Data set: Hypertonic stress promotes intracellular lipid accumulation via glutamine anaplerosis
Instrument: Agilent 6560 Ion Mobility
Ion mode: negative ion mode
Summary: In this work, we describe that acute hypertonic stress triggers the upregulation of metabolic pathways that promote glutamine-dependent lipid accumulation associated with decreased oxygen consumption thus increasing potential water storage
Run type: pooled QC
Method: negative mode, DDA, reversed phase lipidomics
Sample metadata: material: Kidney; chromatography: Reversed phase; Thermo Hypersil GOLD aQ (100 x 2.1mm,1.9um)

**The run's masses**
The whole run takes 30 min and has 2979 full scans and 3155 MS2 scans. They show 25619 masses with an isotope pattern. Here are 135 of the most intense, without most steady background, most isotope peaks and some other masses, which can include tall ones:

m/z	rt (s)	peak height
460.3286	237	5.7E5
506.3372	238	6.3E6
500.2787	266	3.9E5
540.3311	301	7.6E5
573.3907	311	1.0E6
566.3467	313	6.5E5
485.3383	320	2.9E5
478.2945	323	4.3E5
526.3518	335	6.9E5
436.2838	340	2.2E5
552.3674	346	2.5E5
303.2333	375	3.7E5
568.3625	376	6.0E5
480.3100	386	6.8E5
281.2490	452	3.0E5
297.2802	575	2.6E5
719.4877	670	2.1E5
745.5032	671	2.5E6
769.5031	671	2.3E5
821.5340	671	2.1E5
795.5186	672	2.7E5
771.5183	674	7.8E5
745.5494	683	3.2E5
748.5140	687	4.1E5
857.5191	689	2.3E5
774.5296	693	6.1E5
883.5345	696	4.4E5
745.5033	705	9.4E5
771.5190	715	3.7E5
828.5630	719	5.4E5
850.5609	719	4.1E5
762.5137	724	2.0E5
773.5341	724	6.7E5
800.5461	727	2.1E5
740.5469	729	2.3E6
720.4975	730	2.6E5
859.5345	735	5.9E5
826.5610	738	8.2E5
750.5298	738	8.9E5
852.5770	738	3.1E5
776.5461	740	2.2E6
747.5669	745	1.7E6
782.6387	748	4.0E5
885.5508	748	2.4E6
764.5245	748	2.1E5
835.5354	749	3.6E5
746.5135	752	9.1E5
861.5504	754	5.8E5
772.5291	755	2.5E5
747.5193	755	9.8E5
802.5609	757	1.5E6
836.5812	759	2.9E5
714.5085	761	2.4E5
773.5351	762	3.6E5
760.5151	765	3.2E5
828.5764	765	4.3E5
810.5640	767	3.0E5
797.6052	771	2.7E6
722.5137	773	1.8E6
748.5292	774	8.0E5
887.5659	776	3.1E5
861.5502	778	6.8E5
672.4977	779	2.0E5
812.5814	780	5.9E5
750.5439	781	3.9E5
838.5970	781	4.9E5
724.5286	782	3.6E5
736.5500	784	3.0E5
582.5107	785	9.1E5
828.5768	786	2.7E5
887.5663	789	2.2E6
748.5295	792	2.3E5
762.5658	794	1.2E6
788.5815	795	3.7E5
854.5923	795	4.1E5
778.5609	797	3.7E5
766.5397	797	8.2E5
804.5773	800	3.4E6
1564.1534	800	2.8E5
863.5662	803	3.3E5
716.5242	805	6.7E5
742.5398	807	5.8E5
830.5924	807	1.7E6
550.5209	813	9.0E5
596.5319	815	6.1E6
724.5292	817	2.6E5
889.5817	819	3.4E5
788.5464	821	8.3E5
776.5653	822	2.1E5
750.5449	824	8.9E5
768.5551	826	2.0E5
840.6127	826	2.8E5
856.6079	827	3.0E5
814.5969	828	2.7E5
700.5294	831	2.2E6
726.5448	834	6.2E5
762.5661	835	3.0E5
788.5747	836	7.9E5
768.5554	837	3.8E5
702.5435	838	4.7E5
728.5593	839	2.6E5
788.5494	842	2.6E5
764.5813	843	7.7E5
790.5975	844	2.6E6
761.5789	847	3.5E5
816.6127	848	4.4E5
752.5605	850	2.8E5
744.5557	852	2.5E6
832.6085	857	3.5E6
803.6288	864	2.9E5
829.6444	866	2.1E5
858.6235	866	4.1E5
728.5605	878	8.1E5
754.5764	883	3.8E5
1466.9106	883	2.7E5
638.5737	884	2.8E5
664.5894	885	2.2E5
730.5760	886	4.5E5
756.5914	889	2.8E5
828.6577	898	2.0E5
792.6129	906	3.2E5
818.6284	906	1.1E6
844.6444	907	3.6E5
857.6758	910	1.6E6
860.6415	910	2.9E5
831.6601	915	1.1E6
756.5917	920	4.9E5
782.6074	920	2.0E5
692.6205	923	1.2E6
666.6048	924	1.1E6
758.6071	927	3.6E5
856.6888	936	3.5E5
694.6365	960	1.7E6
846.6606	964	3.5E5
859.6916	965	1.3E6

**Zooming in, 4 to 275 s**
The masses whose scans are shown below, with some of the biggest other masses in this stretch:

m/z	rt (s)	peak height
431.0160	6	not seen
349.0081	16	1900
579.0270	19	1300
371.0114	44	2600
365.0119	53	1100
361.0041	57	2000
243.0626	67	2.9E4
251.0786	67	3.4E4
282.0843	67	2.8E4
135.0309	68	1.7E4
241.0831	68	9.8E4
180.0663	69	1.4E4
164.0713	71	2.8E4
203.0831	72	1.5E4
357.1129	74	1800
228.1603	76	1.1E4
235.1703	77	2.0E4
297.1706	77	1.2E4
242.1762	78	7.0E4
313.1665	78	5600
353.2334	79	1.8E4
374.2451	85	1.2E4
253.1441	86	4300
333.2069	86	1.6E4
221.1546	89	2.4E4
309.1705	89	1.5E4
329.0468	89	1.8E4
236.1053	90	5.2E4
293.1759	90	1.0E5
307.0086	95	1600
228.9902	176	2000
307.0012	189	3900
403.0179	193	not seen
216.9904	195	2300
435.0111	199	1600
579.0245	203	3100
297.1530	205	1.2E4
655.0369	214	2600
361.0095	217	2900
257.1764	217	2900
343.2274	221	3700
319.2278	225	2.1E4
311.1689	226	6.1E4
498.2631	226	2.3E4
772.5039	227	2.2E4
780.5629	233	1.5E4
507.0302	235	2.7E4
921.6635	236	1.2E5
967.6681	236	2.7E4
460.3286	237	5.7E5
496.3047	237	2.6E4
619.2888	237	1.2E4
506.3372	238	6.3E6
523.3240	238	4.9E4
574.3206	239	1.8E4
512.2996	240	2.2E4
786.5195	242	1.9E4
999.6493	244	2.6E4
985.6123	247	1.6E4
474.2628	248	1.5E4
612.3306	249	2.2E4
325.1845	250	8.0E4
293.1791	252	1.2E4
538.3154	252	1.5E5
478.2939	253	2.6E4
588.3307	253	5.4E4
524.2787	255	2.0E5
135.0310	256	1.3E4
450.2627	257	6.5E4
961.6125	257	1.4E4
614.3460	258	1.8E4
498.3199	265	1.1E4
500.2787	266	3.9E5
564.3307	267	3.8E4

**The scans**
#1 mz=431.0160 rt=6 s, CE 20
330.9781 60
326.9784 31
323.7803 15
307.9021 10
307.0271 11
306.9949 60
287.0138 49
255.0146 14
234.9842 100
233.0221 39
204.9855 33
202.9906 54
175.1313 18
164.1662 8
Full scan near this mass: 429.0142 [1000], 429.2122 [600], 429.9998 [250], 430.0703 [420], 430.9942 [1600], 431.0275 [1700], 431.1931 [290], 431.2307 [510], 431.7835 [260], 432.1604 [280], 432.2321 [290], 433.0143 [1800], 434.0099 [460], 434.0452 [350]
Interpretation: Ranked ion formulas (unconfirmed): C13H13N4O9P2-, score 0.09.

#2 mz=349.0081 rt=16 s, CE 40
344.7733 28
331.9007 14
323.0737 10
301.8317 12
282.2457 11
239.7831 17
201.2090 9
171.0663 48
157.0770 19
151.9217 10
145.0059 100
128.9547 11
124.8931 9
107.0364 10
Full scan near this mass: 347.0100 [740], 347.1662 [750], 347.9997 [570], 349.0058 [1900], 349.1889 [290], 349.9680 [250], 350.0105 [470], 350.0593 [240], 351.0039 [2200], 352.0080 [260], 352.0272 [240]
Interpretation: Ranked ion formulas (unconfirmed): C12H14ClN2O4S2-, score 0.10.

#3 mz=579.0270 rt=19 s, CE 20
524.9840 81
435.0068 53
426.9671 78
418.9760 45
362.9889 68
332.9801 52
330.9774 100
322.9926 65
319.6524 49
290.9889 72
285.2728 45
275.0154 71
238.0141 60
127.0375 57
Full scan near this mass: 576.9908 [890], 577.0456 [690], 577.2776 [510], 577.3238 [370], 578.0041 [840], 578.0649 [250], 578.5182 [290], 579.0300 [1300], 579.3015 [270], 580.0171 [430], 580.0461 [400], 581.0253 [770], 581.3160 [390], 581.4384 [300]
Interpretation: Ion formula probably C15H21N2O18P2-. (p = 0.85).
Peak formulas, by exact mass: 275.0154 C8H7N2O9-; 322.9926 C6H13O11P2-; 362.9889 C8H13O12P2-; 426.9671 C8H13O16P2-; 435.0068 C13H12N2O13P-
Chance of each structure for C15H22N2O18P2 [M-H]-: 0.24 Uridine 5'-diphosphoglucuronic acid, O=C(O)C1OC(OP(=O)(O)OP(=O)(O)OCC2OC(n3ccc(=O)[nH]c3=O)C(O)C2O)C(O)C(O)C1O; 0.76 something else

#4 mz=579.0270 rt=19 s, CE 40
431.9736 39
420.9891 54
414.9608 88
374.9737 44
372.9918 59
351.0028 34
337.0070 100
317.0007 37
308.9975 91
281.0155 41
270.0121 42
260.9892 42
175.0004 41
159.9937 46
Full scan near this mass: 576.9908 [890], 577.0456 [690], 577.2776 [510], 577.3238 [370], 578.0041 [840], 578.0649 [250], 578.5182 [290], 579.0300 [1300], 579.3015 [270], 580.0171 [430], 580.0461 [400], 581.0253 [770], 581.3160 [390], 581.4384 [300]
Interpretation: Ion formula probably C15H21N2O18P2-. (p = 0.80).
Peak formulas, by exact mass: 159.9937 CH8NO4P2-; 175.0004 C2H8O7P-; 270.0121 C9H6N2O8-•; 337.0070 C9H10N2O10P-; 351.0028 C11H13O9P2-; 414.9608 C14H9O11P2-; 431.9736 C10H12NO14P2-
Chance of each structure for C15H22N2O18P2 [M-H]-: 0.24 Uridine 5'-diphosphoglucuronic acid, O=C(O)C1OC(OP(=O)(O)OP(=O)(O)OCC2OC(n3ccc(=O)[nH]c3=O)C(O)C2O)C(O)C(O)C1O; 0.76 something else

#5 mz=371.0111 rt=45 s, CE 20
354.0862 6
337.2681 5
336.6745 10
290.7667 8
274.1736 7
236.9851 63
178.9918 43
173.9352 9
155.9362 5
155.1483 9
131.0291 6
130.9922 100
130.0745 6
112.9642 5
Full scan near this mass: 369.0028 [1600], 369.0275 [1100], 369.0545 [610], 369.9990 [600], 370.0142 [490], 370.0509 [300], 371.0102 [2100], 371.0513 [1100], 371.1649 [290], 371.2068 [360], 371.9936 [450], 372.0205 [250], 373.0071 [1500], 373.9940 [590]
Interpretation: Ranked ion formulas (unconfirmed): C14H12ClN2O6S-, score 0.33.

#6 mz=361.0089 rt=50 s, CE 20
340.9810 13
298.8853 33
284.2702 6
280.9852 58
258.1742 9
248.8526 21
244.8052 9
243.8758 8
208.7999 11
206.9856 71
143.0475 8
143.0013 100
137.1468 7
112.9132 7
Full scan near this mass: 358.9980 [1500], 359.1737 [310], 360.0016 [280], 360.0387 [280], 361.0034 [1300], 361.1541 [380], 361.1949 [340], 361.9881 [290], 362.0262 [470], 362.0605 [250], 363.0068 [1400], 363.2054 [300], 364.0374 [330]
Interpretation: Ranked ion formulas (unconfirmed): C13H14ClN2O4S2-, score 0.16.

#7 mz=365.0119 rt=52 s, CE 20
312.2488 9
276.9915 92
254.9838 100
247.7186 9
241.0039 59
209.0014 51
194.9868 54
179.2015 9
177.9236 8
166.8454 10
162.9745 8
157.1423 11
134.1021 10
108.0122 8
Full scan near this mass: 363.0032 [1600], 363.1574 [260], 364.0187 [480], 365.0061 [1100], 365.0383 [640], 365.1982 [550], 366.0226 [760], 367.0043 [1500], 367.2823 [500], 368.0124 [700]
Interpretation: Ranked ion formulas (unconfirmed): C11H13N2O8S2-, score 0.38.

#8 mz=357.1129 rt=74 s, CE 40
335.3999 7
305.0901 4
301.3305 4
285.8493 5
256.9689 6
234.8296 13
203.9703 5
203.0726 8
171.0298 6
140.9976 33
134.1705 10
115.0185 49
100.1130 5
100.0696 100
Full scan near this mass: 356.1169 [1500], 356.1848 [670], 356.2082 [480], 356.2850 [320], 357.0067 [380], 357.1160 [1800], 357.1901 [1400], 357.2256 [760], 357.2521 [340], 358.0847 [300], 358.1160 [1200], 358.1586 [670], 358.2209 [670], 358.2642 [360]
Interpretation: No confident match or formula. The spectrum may be mixed.

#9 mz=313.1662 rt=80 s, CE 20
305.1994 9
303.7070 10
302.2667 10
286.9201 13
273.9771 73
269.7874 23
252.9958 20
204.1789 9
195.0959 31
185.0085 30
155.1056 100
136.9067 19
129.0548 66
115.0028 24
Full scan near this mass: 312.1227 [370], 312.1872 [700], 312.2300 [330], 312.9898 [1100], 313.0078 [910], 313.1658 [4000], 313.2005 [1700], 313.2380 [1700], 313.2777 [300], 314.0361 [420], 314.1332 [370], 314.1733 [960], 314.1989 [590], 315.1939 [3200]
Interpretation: Ion formula probably C16H25O6-. Some main peaks are unassigned, so the spectrum may be mixed. The spectrum may be mixed.

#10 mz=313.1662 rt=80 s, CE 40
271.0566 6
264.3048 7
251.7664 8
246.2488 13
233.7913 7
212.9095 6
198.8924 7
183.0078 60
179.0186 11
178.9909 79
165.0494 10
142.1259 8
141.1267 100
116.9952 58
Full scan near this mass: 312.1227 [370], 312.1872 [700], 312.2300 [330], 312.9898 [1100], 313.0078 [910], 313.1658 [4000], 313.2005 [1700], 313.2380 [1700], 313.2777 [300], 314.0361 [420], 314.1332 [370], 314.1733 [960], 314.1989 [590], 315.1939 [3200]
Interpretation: Ion formula probably C16H25O6-. Some main peaks are unassigned, so the spectrum may be mixed. The spectrum may be mixed.

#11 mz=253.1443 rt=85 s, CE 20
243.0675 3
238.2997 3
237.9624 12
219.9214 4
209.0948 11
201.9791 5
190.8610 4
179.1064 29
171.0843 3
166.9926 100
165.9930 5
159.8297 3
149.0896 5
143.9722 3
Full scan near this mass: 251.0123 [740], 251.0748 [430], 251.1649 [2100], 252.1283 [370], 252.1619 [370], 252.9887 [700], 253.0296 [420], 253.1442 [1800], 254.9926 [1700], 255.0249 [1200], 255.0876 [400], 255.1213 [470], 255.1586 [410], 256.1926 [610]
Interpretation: Ion formula probably C14H21O4-. Some main peaks are unassigned, so the spectrum may be mixed.

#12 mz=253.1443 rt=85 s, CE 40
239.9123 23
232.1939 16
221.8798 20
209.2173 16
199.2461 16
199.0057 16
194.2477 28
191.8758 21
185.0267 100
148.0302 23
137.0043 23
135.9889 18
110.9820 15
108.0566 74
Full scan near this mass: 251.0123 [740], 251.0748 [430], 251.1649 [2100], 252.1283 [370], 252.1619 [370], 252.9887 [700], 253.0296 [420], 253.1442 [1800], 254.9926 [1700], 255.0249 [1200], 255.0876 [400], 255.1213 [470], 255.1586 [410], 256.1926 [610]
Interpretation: Ion formula probably C14H21O4-. Some main peaks are unassigned, so the spectrum may be mixed.

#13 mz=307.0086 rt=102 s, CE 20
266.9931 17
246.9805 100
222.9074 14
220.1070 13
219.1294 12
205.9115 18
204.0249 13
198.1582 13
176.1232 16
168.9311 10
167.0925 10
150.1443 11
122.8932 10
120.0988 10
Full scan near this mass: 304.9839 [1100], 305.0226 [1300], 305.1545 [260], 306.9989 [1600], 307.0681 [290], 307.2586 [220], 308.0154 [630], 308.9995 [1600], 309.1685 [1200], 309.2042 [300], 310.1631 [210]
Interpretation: Not annotated.

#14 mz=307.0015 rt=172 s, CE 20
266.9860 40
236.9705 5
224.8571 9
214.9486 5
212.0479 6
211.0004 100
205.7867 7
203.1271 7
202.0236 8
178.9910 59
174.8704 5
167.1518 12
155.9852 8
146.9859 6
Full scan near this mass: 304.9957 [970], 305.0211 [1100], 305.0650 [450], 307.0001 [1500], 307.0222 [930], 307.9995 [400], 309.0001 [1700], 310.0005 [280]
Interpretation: Ion formula probably C14H8ClO6-. Some main peaks are unassigned, so the spectrum may be mixed.

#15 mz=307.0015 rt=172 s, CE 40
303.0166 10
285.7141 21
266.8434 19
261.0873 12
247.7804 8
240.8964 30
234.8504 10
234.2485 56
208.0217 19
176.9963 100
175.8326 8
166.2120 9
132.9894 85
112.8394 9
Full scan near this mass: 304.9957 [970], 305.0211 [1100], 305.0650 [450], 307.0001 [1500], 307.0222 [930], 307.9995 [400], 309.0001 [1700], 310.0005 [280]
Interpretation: Ion formula probably C14H8ClO6-. A better scan would help confirm this. Some main peaks are unassigned, so the spectrum may be mixed.

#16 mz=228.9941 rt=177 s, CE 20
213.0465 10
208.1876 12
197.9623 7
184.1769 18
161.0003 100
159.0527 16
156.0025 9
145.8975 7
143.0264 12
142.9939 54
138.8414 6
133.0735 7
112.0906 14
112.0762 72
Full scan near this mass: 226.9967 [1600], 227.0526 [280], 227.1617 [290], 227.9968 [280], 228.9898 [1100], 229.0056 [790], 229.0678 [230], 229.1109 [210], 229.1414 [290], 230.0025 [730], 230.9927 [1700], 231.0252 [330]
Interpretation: Precursor loses C3H2O3 to 142.9939.

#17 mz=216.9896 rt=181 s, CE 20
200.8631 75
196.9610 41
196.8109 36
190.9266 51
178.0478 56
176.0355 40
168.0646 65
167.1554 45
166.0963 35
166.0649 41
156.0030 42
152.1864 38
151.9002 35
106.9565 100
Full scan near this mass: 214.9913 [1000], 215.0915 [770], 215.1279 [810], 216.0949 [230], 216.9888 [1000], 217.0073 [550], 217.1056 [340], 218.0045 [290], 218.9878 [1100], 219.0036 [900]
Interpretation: Not annotated.

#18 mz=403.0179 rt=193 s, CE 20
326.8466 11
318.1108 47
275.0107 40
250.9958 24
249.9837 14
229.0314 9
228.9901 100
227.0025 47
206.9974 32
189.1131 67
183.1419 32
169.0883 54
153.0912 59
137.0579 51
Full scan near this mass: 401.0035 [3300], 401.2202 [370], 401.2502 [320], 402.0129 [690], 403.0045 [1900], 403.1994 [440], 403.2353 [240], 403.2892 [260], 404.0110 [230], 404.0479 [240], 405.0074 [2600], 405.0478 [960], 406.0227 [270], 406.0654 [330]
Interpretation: Ranked ion formulas (unconfirmed): C17H17Cl2O5S-, score 0.08.

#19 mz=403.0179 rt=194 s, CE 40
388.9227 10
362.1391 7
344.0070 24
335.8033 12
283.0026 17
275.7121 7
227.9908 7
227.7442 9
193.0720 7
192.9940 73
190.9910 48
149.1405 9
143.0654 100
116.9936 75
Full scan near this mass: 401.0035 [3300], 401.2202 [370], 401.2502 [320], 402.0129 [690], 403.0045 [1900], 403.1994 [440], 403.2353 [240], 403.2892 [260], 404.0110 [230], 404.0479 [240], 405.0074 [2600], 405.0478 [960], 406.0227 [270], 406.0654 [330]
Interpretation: Ion formula probably C16H11N4O5S2-. (p = 0.54).
Peak formulas, by exact mass: 116.9936 C2HN2O4-; 227.9908 C7H6N3O2S2-

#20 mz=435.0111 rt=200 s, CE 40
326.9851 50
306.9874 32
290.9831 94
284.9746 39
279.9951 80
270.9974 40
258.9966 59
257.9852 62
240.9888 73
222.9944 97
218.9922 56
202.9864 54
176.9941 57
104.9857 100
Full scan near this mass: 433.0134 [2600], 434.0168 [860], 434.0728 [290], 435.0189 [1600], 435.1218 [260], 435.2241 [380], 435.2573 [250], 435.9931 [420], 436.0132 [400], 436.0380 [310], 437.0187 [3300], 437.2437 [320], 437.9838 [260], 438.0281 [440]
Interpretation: Ranked ion formulas (unconfirmed): C12H13N4O10P2-, score 0.30.

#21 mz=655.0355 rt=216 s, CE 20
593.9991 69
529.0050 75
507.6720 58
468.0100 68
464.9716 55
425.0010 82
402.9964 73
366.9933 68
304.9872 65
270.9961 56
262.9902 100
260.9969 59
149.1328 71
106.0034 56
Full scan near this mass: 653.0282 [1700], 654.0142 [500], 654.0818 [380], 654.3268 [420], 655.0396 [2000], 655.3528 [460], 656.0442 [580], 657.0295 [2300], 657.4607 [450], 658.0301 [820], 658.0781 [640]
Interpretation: No confident match or formula.

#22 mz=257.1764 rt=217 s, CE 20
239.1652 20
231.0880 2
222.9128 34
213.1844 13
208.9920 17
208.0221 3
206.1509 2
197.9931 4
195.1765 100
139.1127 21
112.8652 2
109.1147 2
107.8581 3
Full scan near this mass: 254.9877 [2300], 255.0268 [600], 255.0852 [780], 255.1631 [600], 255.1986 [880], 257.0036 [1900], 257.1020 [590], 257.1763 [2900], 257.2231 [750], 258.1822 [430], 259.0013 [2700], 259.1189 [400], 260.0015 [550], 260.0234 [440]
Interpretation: C14H25O4-; most likely C14H26O4 as [M-H]-. No structure assigned. The spectrum may be mixed.

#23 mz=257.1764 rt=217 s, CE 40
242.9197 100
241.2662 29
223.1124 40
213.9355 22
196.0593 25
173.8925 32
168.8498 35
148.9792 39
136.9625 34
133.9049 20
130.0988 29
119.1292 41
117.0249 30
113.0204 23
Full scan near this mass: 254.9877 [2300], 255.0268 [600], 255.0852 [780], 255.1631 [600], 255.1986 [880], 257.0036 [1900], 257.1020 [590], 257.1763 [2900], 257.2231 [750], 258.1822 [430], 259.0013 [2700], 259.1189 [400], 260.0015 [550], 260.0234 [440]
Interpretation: Ion formula C14H25O4-; adduct and structure open. A better scan would help confirm this. Some main peaks are unassigned, so the spectrum may be mixed. The spectrum may be mixed.

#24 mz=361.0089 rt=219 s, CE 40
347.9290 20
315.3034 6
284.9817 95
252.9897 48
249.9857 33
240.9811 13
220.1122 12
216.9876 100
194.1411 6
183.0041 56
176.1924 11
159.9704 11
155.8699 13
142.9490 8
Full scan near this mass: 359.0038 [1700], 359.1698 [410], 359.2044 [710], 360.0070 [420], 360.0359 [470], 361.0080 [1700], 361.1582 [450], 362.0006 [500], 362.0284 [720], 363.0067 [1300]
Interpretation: Ranked ion formulas (unconfirmed): C13H14ClN2O4S2-, score 0.14.

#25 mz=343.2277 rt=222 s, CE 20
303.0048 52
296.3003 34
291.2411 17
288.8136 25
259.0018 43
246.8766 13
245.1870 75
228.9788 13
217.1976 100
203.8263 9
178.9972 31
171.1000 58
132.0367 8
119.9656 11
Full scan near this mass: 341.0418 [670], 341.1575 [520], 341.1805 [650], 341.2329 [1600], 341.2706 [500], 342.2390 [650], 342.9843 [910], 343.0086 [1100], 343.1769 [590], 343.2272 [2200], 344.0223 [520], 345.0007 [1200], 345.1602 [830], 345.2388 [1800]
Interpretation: Ion formula probably C22H31O3-. Some main peaks are unassigned, so the spectrum may be mixed. The spectrum may be mixed.

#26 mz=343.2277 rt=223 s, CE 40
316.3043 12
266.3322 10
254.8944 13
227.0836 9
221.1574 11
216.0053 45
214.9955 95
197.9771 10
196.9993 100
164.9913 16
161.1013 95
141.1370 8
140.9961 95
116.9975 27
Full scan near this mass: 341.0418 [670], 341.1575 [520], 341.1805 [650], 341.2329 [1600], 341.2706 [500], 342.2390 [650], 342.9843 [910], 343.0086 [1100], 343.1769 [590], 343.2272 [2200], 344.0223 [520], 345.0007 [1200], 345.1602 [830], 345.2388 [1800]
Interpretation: Ion formula probably C22H31O3-. A better scan would help confirm this. Some main peaks are unassigned, so the spectrum may be mixed. The spectrum may be mixed.

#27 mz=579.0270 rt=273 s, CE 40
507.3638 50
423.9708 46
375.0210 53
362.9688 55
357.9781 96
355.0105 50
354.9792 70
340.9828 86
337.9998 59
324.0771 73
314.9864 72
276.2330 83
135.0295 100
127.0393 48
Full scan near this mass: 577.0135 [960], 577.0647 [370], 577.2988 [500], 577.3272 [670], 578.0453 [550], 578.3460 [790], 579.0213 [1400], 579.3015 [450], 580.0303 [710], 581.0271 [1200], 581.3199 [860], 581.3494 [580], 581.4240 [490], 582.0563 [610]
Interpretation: Not annotated. The spectrum may be mixed.

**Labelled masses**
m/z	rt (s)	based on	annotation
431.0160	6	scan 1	not assigned
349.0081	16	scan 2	not assigned
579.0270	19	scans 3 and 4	tentatively C15H21N2O18P2-
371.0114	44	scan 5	not assigned
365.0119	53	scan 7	not assigned
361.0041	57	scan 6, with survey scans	probably an isotope peak of 359.0040
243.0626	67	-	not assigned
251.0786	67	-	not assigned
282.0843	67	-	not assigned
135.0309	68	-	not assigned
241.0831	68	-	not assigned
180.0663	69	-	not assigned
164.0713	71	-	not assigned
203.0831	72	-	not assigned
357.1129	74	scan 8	not assigned
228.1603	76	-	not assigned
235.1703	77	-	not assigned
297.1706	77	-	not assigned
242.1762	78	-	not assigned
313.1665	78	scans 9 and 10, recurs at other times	tentatively C16H25O6- (the spectrum may be mixed) (perhaps background, or a peak's tail)
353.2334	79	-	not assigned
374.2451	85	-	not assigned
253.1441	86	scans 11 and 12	tentatively C14H21O4- (the spectrum may be mixed)
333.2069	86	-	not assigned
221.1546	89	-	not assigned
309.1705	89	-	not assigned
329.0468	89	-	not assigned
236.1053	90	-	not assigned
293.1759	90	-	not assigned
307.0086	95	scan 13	not assigned
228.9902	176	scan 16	not assigned
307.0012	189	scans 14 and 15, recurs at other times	tentatively C14H8ClO6- (the spectrum may be mixed) (perhaps background, or a peak's tail)
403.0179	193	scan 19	tentatively C16H11N4O5S2- (not in the survey scan, so doubtful)
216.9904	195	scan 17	not assigned
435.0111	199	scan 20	not assigned
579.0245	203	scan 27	not assigned
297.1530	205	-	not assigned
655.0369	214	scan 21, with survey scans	probably an isotope peak of 653.0356
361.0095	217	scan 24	not assigned
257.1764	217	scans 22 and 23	probably C14H26O4 [M-H]- (the spectrum may be mixed)
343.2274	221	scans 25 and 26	tentatively C22H31O3- (the spectrum may be mixed)
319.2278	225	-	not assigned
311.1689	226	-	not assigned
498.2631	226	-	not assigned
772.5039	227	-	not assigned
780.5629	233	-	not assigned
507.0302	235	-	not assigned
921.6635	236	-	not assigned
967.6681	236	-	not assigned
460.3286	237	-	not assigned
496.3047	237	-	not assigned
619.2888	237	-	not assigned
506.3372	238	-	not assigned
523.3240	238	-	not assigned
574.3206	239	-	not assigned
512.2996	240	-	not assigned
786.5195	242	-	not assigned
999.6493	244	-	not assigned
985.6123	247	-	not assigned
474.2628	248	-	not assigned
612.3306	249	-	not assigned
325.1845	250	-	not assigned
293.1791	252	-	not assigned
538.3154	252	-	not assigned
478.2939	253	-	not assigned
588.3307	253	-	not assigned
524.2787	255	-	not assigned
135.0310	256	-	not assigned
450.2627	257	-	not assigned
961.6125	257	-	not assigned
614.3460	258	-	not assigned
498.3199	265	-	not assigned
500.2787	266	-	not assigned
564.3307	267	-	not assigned